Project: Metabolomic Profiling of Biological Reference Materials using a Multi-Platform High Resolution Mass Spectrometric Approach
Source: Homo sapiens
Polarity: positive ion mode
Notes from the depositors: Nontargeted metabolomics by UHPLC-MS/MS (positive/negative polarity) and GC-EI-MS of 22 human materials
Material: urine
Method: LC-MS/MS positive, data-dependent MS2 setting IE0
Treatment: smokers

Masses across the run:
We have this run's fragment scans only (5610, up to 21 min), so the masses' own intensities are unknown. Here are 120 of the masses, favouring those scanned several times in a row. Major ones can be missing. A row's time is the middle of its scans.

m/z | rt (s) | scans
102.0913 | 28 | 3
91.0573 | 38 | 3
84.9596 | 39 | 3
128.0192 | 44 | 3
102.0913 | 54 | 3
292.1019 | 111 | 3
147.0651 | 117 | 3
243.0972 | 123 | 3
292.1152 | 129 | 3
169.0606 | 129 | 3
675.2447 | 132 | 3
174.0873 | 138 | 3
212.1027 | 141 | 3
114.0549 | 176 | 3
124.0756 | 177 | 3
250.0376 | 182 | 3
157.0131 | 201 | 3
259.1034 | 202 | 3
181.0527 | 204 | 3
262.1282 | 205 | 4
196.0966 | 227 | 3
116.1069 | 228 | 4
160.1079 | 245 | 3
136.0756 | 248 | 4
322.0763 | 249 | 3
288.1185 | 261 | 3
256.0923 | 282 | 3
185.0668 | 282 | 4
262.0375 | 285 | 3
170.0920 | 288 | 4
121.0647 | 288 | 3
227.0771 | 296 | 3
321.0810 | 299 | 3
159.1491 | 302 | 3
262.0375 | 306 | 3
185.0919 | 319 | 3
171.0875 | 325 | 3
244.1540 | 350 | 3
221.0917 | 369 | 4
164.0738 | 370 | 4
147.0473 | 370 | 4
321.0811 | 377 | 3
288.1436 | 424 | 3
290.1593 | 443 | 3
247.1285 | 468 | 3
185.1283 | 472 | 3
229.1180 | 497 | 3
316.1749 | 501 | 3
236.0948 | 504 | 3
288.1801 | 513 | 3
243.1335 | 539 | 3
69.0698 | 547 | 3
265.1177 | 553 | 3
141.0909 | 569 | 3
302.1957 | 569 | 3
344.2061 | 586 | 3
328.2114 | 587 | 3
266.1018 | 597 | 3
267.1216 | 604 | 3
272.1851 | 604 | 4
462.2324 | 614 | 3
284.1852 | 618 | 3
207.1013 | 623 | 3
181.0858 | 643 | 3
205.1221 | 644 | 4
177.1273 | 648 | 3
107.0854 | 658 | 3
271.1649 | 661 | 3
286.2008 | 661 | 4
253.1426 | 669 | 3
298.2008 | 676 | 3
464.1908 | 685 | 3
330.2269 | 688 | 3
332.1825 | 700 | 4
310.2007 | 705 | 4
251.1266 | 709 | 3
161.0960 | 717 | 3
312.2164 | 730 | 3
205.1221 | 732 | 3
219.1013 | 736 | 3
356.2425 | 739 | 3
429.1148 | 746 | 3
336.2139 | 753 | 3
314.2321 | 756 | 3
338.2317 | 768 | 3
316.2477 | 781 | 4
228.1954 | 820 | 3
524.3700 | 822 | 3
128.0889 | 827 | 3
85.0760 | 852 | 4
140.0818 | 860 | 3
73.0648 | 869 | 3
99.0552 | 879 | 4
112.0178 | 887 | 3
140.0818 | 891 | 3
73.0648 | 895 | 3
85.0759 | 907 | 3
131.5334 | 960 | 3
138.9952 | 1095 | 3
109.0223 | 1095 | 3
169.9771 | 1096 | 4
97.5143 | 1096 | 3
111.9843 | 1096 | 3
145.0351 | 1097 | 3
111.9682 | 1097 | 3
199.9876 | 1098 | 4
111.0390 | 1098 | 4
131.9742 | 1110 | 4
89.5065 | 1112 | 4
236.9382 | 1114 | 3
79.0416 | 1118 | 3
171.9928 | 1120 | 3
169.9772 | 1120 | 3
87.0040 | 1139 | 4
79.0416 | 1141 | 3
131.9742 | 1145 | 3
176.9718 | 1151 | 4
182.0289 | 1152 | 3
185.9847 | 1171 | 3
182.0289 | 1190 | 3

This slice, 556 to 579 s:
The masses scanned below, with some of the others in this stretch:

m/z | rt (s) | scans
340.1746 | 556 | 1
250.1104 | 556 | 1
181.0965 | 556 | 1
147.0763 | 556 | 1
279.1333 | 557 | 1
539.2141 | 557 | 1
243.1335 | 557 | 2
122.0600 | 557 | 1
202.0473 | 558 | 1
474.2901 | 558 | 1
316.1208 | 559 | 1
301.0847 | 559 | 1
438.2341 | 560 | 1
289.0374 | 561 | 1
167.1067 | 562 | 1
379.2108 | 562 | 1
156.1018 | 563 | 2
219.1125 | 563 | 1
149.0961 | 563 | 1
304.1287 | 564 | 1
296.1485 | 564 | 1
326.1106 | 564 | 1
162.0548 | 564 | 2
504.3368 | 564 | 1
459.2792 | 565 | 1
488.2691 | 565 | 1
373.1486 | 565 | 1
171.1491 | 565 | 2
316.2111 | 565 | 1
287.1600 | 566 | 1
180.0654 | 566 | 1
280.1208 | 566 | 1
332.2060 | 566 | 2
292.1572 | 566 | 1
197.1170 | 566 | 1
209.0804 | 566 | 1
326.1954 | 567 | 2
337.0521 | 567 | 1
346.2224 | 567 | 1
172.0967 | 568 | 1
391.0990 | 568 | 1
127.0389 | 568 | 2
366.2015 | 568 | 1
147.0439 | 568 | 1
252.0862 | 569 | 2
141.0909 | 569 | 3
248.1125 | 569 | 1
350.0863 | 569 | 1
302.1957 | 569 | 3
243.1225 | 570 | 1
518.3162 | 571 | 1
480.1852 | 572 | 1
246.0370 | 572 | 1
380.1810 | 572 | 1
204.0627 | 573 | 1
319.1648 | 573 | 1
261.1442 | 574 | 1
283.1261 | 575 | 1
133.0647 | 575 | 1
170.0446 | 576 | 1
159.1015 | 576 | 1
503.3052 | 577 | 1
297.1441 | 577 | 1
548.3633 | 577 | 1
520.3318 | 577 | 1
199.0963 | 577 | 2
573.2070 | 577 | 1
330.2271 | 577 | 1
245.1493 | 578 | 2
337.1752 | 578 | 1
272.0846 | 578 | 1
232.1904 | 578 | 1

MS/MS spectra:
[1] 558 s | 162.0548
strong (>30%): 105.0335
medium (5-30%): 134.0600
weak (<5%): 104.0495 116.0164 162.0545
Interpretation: Ion formula C9H8NO2+; adduct and structure open.
Peaks:
105.0335 C7H5O+ (C2H3NO lost)
134.0600 C8H8NO+ (CO lost)
162.0545 precursor

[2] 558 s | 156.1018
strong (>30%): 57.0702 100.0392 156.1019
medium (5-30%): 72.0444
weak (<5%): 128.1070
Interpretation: Ion formula C8H14NO2+; adduct and structure open.
Peaks:
57.0702 C4H9+ (C4H5NO2 lost)
72.0444 C3H6NO+ (C5H8O lost)
100.0392 C4H6NO2+ (C4H8 lost)
156.1019 precursor

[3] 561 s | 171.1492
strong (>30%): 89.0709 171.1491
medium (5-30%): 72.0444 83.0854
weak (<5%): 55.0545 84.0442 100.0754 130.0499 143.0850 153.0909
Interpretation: Likely formula C9H18N2O ([M+H]+, ion C9H19N2O+).
Peaks:
72.0444 C3H6NO+ (C6H13N lost)
83.0854 C6H11+ (C3H8N2O lost)
84.0442 C4H6NO+ (C5H13N lost)
89.0709 C3H9N2O+ (C6H10 lost)
171.1491 precursor
Ranked candidates for C9H18N2O [M+H]+:
3-Cyclohexyl-1,1-dimethylurea, CN(C)C(=O)NC1CCCCC1 (11%)
other (89%)

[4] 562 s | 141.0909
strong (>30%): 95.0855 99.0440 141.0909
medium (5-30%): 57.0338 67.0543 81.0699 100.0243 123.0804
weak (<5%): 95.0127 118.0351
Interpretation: Likely formula C8H12O2 ([M+H]+, ion C8H13O2+).
Peaks:
57.0338 C3H5O+ (C5H8O lost)
67.0543 C5H7+ (C3H6O2 lost)
81.0699 C6H9+ (C2H4O2 lost)
95.0855 C7H11+ (CH2O2 lost)
99.0440 C5H7O2+ (C3H6 lost)
123.0804 C8H11O+ (H2O lost)
141.0909 precursor

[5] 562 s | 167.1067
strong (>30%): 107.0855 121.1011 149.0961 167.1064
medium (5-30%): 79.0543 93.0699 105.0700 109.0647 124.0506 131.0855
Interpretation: Ion formula C10H15O2+; adduct and structure open.
Peaks:
79.0543 C6H7+ (C4H8O2 lost)
93.0699 C7H9+ (C3H6O2 lost)
105.0700 C8H9+ (C2H6O2 lost)
107.0855 C8H11+ (C2H4O2 lost)
109.0647 C7H9O+ (C3H6O lost)
121.1011 C9H13+ (CH2O2 lost)
131.0855 C10H11+ (2 H2O lost)
149.0961 C10H13O+ (H2O lost)
167.1064 precursor

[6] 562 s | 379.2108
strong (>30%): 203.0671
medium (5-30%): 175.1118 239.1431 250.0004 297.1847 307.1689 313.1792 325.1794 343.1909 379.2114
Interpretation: Ion formula C21H31O6+; adduct and structure open.

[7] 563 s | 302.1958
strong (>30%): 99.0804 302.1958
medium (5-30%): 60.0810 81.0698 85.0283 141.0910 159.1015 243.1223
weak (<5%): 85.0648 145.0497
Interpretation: Likely formula C15H27NO5 ([M+H]+, ion C15H28NO5+).
Peaks:
60.0810 C3H10N+
81.0698 C6H9+
85.0283 C4H5O2+
85.0648 C5H9O+
99.0804 C6H11O+
141.0910 C8H13O2+
145.0497 C6H9O4+
159.1015 C8H15O3+
243.1223 C12H19O5+ (C3H9N lost)
302.1958 precursor
Ranked candidates for C15H27NO5 [M+H]+:
CC1CCCC(CC(=O)OC(CC(=O)[O-])C[N+](C)(C)C)O1 (in silico) (12%)
CCC1CCC(CC(=O)OC(CC(=O)[O-])C[N+](C)(C)C)O1 (in silico) (3%)
other (85%)

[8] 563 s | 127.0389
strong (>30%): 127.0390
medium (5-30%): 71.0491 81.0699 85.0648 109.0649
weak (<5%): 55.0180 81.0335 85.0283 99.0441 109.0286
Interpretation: Ion formula C6H7O3+; adduct and structure open.

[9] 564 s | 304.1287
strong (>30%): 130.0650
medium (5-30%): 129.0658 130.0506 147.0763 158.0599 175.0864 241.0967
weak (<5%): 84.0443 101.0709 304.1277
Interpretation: Likely indol-3-ylacetylglutamine, NC(=O)CCC(NC(=O)Cc1c[nH]c2ccccc12)C(=O)O (C15H17N3O4, [M+H]+). Class: Carboxylic acids and derivatives.
Peaks:
129.0658 C5H9N2O2+
130.0506 C5H8NO3+ (*C(CCC(N)=O)C(=O)O)
130.0650 C9H8N+ indolylmethyl (quinolinium)
147.0763 C5H11N2O3+ (*NC(CCC(N)=O)C(=O)O)
158.0599 C10H8NO+ (*C(=O)Cc1c[nH]c2ccccc12)
175.0864 C10H11N2O+ (*NC(=O)Cc1c[nH]c2ccccc12)
241.0967 C14H13N2O2+ (CH5NO2 lost)
304.1277 precursor
Ranked candidates for C15H17N3O4 [M+H]+:
indol-3-ylacetylglutamine, NC(=O)CCC(NC(=O)Cc1c[nH]c2ccccc12)C(=O)O (72%)
other (28%)

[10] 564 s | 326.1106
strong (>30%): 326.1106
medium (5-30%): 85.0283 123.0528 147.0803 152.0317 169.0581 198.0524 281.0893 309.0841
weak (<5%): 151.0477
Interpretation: Elutes with scan 9, and the two masses fit one molecule, C15H17N3O4, as [M+H]+ there and [M+Na]+ here. Likely indol-3-ylacetylglutamine, NC(=O)CCC(NC(=O)Cc1c[nH]c2ccccc12)C(=O)O (C15H17N3O4, [M+Na]+). Class: Carboxylic acids and derivatives.
Peaks:
85.0283 C4H5O2+
123.0528 C4H8N2NaO+
147.0803 C10H11O+
151.0477 C5H8N2NaO2+
152.0317 C5H7NNaO3+
169.0581 C5H10N2NaO3+
198.0524 C10H9NNaO2+
281.0893 C14H14N2NaO3+ (CH3NO lost)
309.0841 C15H14N2NaO4+ (NH3 lost)
326.1106 precursor
Ranked candidates for C15H17N3O4 [M+Na]+:
indol-3-ylacetylglutamine, NC(=O)CCC(NC(=O)Cc1c[nH]c2ccccc12)C(=O)O (71%)
NC(=O)CCC(NC(=O)Cc1cc2ccccc2[nH]1)C(=O)O (4%)
other (25%)

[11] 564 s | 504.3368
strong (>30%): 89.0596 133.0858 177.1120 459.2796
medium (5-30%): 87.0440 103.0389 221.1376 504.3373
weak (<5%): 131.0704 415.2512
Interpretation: Tentatively CCOCCOCCOCCOCCOCCOCCOCCOCCOCCOCCO (C22H46O11, [M+NH4]+). Class: Organooxygen compounds.
Peaks:
87.0440 C4H7O2+
89.0596 C4H9O2+
103.0389 C4H7O3+
131.0704 C6H11O3+
133.0858 C6H13O3+
177.1120 C8H17O4+
221.1376 C10H21O5+
459.2796 C20H43O11+ (C2H7N lost)
504.3373 precursor
Ranked candidates for C22H46O11 [M+NH4]+:
CCOCCOCCOCCOCCOCCOCCOCCOCCOCCOCCO (64%)
OCCOCCOCCOCCOCCCCOCCOCCOCCOCCOCCO (3%)
other (33%)

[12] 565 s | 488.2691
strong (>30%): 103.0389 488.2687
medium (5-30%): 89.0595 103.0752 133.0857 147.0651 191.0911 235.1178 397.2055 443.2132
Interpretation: Likely formula C20H38O12 ([M+NH4]+, ion C20H42NO12+).
Peaks:
89.0595 C4H9O2+
103.0389 C4H7O3+
103.0752 C5H11O2+
133.0857 C6H13O3+
147.0651 C6H11O4+
191.0911 C8H15O5+
235.1178 C10H19O6+
397.2055 C17H33O10+ (C3H9NO2 lost)
443.2132 C18H35O12+ (C2H7N lost)
488.2687 precursor
Ranked candidates for C20H38O12 [M+NH4]+:
CCOC(=O)COCCOCCOCCOCCOCCOCCOCCOCC(=O)O (in silico) (15%)
COC(=O)CCOCCOCCOCCOCCOCCOCCOCCOCC(=O)O (13%)
COC(=O)COCCOCCOCCOCCOCCOCCOCCOCC(=O)OC (4%)
CC(=O)OCCOCCOCCOCCOCCOCCOCCOCCOCC(=O)O (3%)
other (65%)

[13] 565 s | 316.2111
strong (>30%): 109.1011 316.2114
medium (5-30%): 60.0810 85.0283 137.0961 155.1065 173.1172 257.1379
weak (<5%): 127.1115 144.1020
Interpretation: Tentatively the lipid CAR 9:1;O (C16H29NO5, [M+H]+).
Peaks:
60.0810 C3H10N+
85.0283 C4H5O2+
109.1011 C8H13+
127.1115 C8H15O+
137.0961 C9H13O+
144.1020 C7H14NO2+
155.1065 C9H15O2+
173.1172 C9H17O3+
257.1379 C13H21O5+ (C3H9N lost)
316.2114 precursor

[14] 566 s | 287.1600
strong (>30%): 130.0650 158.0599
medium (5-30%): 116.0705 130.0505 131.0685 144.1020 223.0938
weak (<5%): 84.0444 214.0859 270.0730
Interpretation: Likely formula C13H22N2O5 ([M+H]+, ion C13H23N2O5+). This scan alone may not settle the call.
Peaks:
116.0705 C5H10NO2+
130.0505 C5H8NO3+
130.0650 C9H8N+
144.1020 C7H14NO2+
158.0599 C10H8NO+

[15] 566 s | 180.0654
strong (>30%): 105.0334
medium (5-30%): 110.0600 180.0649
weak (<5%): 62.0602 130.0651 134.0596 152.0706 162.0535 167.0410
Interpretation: Likely Hippuric acid, O=C(O)CNC(=O)c1ccccc1 or a close isomer (C9H9NO3, [M+H]+). Class: Benzene and substituted derivatives.
Peaks:
105.0334 C7H5O+ (C2H5NO2 lost)
110.0600 C6H8NO+ (C3H2O2 lost)
152.0706 C8H10NO2+ (CO lost)
180.0649 precursor
Ranked candidates for C9H9NO3 [M+H]+:
Hippuric acid, O=C(O)CNC(=O)c1ccccc1 (43%)
other (57%)

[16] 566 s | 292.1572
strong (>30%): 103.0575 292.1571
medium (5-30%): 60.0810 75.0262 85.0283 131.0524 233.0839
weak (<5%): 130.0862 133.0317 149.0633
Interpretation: Ion formula probably C13H26NO4S+.
Peaks:
60.0810 C3H10N+
75.0262 C3H7S+
85.0283 C4H5O2+
103.0575 C5H11S+
130.0862 C6H12NO2+
131.0524 C6H11OS+
133.0317 C5H9O2S+
149.0633 C6H13O2S+
233.0839 C10H17O4S+ (C3H9N lost)
292.1571 precursor

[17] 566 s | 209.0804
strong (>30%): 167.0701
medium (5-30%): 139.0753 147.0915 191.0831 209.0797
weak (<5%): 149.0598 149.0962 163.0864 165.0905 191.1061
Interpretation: Ion formula C11H13O4+; adduct and structure open.
Peaks:
139.0753 C8H11O2+ (C3H2O2 lost)
165.0905 C10H13O2+ (CO2 lost)
167.0701 C9H11O3+ (C2H2O lost)
209.0797 precursor

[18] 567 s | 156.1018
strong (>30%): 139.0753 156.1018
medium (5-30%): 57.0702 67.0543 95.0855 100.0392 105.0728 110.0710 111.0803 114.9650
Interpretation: Ion formula C8H14NO2+; adduct and structure open. Possibly formed in the source.
Peaks:
57.0702 C4H9+ (C4H5NO2 lost)
67.0543 C5H7+ (C3H7NO2 lost)
95.0855 C7H11+ (CH3NO2 lost)
100.0392 C4H6NO2+ (C4H8 lost)
111.0803 C7H11O+ (CH3NO lost)
139.0753 C8H11O2+ (NH3 lost)
156.1018 precursor

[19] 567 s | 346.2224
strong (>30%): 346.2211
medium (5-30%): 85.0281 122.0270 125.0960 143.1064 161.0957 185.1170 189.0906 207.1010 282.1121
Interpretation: Ion formula probably C17H32NO6+. Another ion of the same compound would help confirm this.
Peaks:
85.0281 C4H5O2+
125.0960 C8H13O+
143.1064 C8H15O2+
161.0957 C11H13O+
185.1170 C10H17O3+
189.0906 C12H13O2+
346.2211 precursor

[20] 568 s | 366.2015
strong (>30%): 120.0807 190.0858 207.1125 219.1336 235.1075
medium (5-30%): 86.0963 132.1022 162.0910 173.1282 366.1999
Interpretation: Likely formula C18H27N3O5 ([M+H]+, ion C18H28N3O5+).
Peaks:
86.0963 C5H12N+
120.0807 C8H10N+
132.1022 C6H14NO2+
162.0910 C10H12NO+
173.1282 C8H17N2O2+
190.0858 C11H12NO2+
207.1125 C11H15N2O2+
219.1336 C9H19N2O4+
235.1075 C12H15N2O3+
366.1999 precursor

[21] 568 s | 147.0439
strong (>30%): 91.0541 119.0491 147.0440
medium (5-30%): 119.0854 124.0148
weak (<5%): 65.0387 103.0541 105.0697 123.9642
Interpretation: Ion formula C9H7O2+; adduct and structure open.
Peaks:
91.0541 C7H7+ (C2O2 lost)
103.0541 C8H7+ (CO2 lost)
119.0491 C8H7O+ (CO lost)
147.0440 precursor

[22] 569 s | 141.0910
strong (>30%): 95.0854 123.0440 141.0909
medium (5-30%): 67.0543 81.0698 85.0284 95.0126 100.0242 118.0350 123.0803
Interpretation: Likely formula C8H12O2 ([M+H]+, ion C8H13O2+).
Peaks:
67.0543 C5H7+ (C3H6O2 lost)
81.0698 C6H9+ (C2H4O2 lost)
85.0284 C4H5O2+ (C4H8 lost)
95.0854 C7H11+ (CH2O2 lost)
123.0803 C8H11O+ (H2O lost)
141.0909 precursor

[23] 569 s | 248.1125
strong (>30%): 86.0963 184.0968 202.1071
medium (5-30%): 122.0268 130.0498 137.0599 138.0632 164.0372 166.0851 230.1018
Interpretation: Likely formula C10H17NO6 ([M+H]+, ion C10H18NO6+). Class: Carboxylic acids and derivatives.
Peaks:
86.0963 C5H12N+
130.0498 C5H8NO3+
137.0599 C8H9O2+
184.0968 C9H14NO3+ (CH2O2 + H2O lost)
202.1071 C9H16NO4+ (CH2O2 lost)
230.1018 C10H16NO5+ (H2O lost)
Ranked candidates for C10H17NO6 [M+H]+:
CCC(C)C(NC(=O)C(O)CC(=O)O)C(=O)O (in silico) (16%)
CCC(C)C(NC(=O)CC(O)C(=O)O)C(=O)O (5%)
other (79%)

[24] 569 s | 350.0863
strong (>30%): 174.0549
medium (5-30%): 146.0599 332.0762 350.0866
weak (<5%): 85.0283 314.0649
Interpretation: Ion formula C16H16NO8+; adduct and structure open.
Peaks:
146.0599 C9H8NO+
174.0549 C10H8NO2+
314.0649 C16H12NO6+ (2 H2O lost)
332.0762 C16H14NO7+ (H2O lost)
350.0866 precursor

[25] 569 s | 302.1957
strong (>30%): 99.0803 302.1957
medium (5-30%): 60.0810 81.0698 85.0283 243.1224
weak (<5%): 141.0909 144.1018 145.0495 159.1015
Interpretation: Likely formula C15H27NO5 ([M+H]+, ion C15H28NO5+).
Peaks:
60.0810 C3H10N+
81.0698 C6H9+
85.0283 C4H5O2+
99.0803 C6H11O+
141.0909 C8H13O2+
145.0495 C6H9O4+
159.1015 C8H15O3+
243.1224 C12H19O5+ (C3H9N lost)
302.1957 precursor
Ranked candidates for C15H27NO5 [M+H]+:
CC1CCCC(CC(=O)OC(CC(=O)[O-])C[N+](C)(C)C)O1 (in silico) (12%)
CCC1CCC(CC(=O)OC(CC(=O)[O-])C[N+](C)(C)C)O1 (in silico) (3%)
other (85%)

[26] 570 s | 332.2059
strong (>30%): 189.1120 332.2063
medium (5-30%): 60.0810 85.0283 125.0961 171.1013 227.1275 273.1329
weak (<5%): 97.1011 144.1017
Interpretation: Fragments are those of a acylcarnitine. Mass fits CAR 9:1;O2, C16H29NO6, as [M+H]+.
Peaks:
60.0810 C3H10N+
85.0283 C4H5O2+
97.1011 C7H13+
125.0961 C8H13O+
144.1017 C7H14NO2+
171.1013 C9H15O3+
189.1120 C9H17O4+
227.1275 C12H19O4+
273.1329 C13H21O6+ (C3H9N lost)
332.2063 precursor

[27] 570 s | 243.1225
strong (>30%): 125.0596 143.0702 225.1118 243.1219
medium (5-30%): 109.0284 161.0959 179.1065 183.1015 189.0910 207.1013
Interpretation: Ion formula C12H19O5+; adduct and structure open.
Peaks:
109.0284 C6H5O2+
125.0596 C7H9O2+
143.0702 C7H11O3+
161.0959 C11H13O+
179.1065 C11H15O2+ (CH2O2 + H2O lost)
183.1015 C10H15O3+ (C2H4O2 lost)
189.0910 C12H13O2+ (3 H2O lost)
207.1013 C12H15O3+ (2 H2O lost)
225.1118 C12H17O4+ (H2O lost)
243.1219 precursor

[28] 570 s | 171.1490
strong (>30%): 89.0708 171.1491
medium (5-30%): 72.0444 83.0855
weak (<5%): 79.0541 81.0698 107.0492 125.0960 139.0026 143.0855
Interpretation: Likely formula C9H18N2O ([M+H]+, ion C9H19N2O+).
Peaks:
72.0444 C3H6NO+ (C6H13N lost)
79.0541 C6H7+
81.0698 C6H9+ (C3H10N2O lost)
83.0855 C6H11+ (C3H8N2O lost)
89.0708 C3H9N2O+ (C6H10 lost)
125.0960 C8H13O+ (CH6N2 lost)
171.1491 precursor
Ranked candidates for C9H18N2O [M+H]+:
3-Cyclohexyl-1,1-dimethylurea, CN(C)C(=O)NC1CCCCC1 (36%)
other (64%)

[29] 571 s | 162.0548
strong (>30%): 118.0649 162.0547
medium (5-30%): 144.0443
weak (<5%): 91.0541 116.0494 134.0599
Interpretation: C9H7NO2, seen as [M+H]+. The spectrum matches Indole-3-carboxylic acid, O=C(O)c1c[nH]c2ccccc12 (MSI level 2).
Peaks:
91.0541 C7H7+ (C2HNO2 lost)
116.0494 C8H6N+ (CH2O2 lost)
118.0649 C8H8N+ (CO2 lost)
134.0599 C8H8NO+ (CO lost)
144.0443 C9H6NO+ (H2O lost)
162.0547 precursor

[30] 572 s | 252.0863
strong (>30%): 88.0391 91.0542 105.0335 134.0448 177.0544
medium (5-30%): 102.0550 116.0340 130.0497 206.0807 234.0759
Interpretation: Tentatively Phenylacetylaspartic acid, O=C(O)CC(NC(=O)Cc1ccccc1)C(=O)O (C12H13NO5, [M+H]+). Class: Carboxylic acids and derivatives.
Peaks:
88.0391 C3H6NO2+
91.0542 C7H7+
102.0550 C4H8NO2+
105.0335 C7H5O+
116.0340 C4H6NO3+
130.0497 C5H8NO3+
134.0448 C4H8NO4+
177.0544 C10H9O3+ (C2H5NO2 lost)
206.0807 C11H12NO3+ (CH2O2 lost)
234.0759 C12H12NO4+ (H2O lost)
Ranked candidates for C12H13NO5 [M+H]+:
Phenylacetylaspartic acid, O=C(O)CC(NC(=O)Cc1ccccc1)C(=O)O (55%)
other (45%)

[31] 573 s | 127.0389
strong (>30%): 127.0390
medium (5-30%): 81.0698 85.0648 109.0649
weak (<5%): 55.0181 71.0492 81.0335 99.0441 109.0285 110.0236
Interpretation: Ion formula C6H7O3+; adduct and structure open.

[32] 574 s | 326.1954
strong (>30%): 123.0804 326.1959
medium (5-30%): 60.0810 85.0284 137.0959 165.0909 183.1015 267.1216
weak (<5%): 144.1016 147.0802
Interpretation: Tentatively the lipid CAR 10:3;O (C17H27NO5, [M+H]+).
Peaks:
60.0810 C3H10N+
85.0284 C4H5O2+
123.0804 C8H11O+
137.0959 C9H13O+
144.1016 C7H14NO2+
147.0802 C10H11O+
165.0909 C10H13O2+
183.1015 C10H15O3+
267.1216 C14H19O5+ (C3H9N lost)
326.1959 precursor

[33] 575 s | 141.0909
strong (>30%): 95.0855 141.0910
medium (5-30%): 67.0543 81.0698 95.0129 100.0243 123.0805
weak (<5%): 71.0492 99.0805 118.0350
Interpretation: Ion formula C8H13O2+; adduct and structure open.
Peaks:
67.0543 C5H7+ (C3H6O2 lost)
71.0492 C4H7O+ (C4H6O lost)
81.0698 C6H9+ (C2H4O2 lost)
95.0855 C7H11+ (CH2O2 lost)
99.0805 C6H11O+ (C2H2O lost)
123.0805 C8H11O+ (H2O lost)
141.0910 precursor

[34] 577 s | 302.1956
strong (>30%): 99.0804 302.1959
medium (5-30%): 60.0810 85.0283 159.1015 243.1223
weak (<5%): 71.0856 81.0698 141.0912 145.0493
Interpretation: Likely formula C15H27NO5 ([M+H]+, ion C15H28NO5+).
Peaks:
60.0810 C3H10N+
71.0856 C5H11+
81.0698 C6H9+
85.0283 C4H5O2+
99.0804 C6H11O+
141.0912 C8H13O2+
145.0493 C6H9O4+
159.1015 C8H15O3+
243.1223 C12H19O5+ (C3H9N lost)
302.1959 precursor
Ranked candidates for C15H27NO5 [M+H]+:
CC1CCCC(CC(=O)OC(CC(=O)[O-])C[N+](C)(C)C)O1 (in silico) (12%)
CCC1CCC(CC(=O)OC(CC(=O)[O-])C[N+](C)(C)C)O1 (in silico) (3%)
other (85%)

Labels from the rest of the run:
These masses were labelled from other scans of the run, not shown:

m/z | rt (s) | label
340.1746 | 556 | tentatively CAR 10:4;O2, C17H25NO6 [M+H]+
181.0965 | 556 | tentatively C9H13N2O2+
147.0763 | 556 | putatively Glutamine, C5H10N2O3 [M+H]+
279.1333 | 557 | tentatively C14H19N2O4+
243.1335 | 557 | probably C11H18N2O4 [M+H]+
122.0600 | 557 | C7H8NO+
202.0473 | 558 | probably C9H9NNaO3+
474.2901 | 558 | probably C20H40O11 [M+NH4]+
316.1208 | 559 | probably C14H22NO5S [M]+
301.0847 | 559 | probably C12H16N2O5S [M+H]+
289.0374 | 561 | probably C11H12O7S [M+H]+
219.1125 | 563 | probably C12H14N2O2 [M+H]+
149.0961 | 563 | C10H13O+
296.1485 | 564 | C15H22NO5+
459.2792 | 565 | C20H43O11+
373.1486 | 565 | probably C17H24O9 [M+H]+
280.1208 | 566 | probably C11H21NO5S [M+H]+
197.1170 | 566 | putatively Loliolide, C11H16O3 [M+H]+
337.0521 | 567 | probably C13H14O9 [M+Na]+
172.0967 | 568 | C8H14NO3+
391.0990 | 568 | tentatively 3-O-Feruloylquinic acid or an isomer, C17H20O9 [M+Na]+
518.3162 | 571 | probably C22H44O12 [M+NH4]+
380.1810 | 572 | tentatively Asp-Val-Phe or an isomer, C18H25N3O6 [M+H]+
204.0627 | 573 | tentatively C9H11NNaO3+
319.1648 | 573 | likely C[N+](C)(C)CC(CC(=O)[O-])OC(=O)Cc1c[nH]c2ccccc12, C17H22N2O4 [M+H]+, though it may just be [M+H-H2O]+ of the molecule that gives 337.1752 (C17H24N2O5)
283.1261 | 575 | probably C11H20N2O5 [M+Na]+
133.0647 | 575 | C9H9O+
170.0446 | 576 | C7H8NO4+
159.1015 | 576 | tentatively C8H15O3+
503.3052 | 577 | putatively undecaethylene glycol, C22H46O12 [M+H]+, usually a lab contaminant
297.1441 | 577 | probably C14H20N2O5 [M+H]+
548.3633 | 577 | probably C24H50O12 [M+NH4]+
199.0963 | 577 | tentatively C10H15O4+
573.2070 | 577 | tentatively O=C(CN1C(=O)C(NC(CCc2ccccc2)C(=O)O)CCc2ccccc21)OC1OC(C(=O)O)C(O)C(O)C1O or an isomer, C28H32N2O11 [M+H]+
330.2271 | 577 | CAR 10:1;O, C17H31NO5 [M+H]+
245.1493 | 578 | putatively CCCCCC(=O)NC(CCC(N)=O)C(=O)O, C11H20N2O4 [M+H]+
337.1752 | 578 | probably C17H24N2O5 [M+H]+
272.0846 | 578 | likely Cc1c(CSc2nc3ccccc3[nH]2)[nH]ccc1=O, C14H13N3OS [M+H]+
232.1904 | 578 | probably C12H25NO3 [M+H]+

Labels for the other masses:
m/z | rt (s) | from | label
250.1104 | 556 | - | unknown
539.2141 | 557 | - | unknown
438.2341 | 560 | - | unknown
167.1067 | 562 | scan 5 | C10H15O2+
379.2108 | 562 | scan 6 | probably C21H31O6+
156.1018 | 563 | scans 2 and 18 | C8H14NO2+
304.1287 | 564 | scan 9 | likely indol-3-ylacetylglutamine, C15H17N3O4 [M+H]+
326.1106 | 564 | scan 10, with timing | probably [M+Na]+ of the molecule that gives 304.1287 (likely indol-3-ylacetylglutamine)
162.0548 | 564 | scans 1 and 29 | putatively Indole-3-carboxylic acid, C9H7NO2 [M+H]+
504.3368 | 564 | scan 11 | tentatively CCOCCOCCOCCOCCOCCOCCOCCOCCOCCOCCO, C22H46O11 [M+NH4]+, usually a lab contaminant
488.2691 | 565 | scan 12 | probably C20H38O12 [M+NH4]+
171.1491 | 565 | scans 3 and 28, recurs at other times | probably C9H18N2O [M+H]+ (perhaps background, or a peak's tail)
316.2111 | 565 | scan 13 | tentatively CAR 9:1;O, C16H29NO5 [M+H]+
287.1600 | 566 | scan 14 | probably C13H22N2O5 [M+H]+
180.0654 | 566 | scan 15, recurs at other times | likely Hippuric acid or an isomer, C9H9NO3 [M+H]+ (perhaps background, or a peak's tail)
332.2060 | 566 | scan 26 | CAR 9:1;O2, C16H29NO6 [M+H]+
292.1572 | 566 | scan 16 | tentatively C13H26NO4S+
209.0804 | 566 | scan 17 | C11H13O4+
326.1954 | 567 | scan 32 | tentatively CAR 10:3;O, C17H27NO5 [M+H]+
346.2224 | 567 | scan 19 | tentatively C17H32NO6+
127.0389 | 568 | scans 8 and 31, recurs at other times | probably C6H7O3+ (perhaps background, or a peak's tail)
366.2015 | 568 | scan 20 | probably C18H27N3O5 [M+H]+
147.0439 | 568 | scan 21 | C9H7O2+
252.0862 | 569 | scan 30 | tentatively Phenylacetylaspartic acid, C12H13NO5 [M+H]+
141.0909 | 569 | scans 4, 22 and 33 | probably C8H12O2 [M+H]+
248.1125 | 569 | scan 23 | probably C10H17NO6 [M+H]+
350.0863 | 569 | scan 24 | C16H16NO8+
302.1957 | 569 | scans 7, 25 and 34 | probably C15H27NO5 [M+H]+
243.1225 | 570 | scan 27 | C12H19O5+
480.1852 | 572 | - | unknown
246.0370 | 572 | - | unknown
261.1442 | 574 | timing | probably [M+H]+ of the molecule that gives 283.1261 (C11H20N2O5)
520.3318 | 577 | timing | probably [M+NH4]+ of the molecule that gives 503.3052 (putatively undecaethylene glycol), usually a lab contaminant

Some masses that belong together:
- At 564 s, 2 masses probably come from one molecule, likely indol-3-ylacetylglutamine (C15H17N3O4): 304.1287 [M+H]+ and 326.1106 [M+Na]+.
- At 575 s, 2 masses probably come from one molecule, C11H20N2O5: 283.1261 [M+Na]+ and 261.1442 [M+H]+.
- At 577 s, 2 masses probably come from one molecule, putatively undecaethylene glycol (C22H46O12), usually a lab contaminant: 503.3052 [M+H]+ and 520.3318 [M+NH4]+.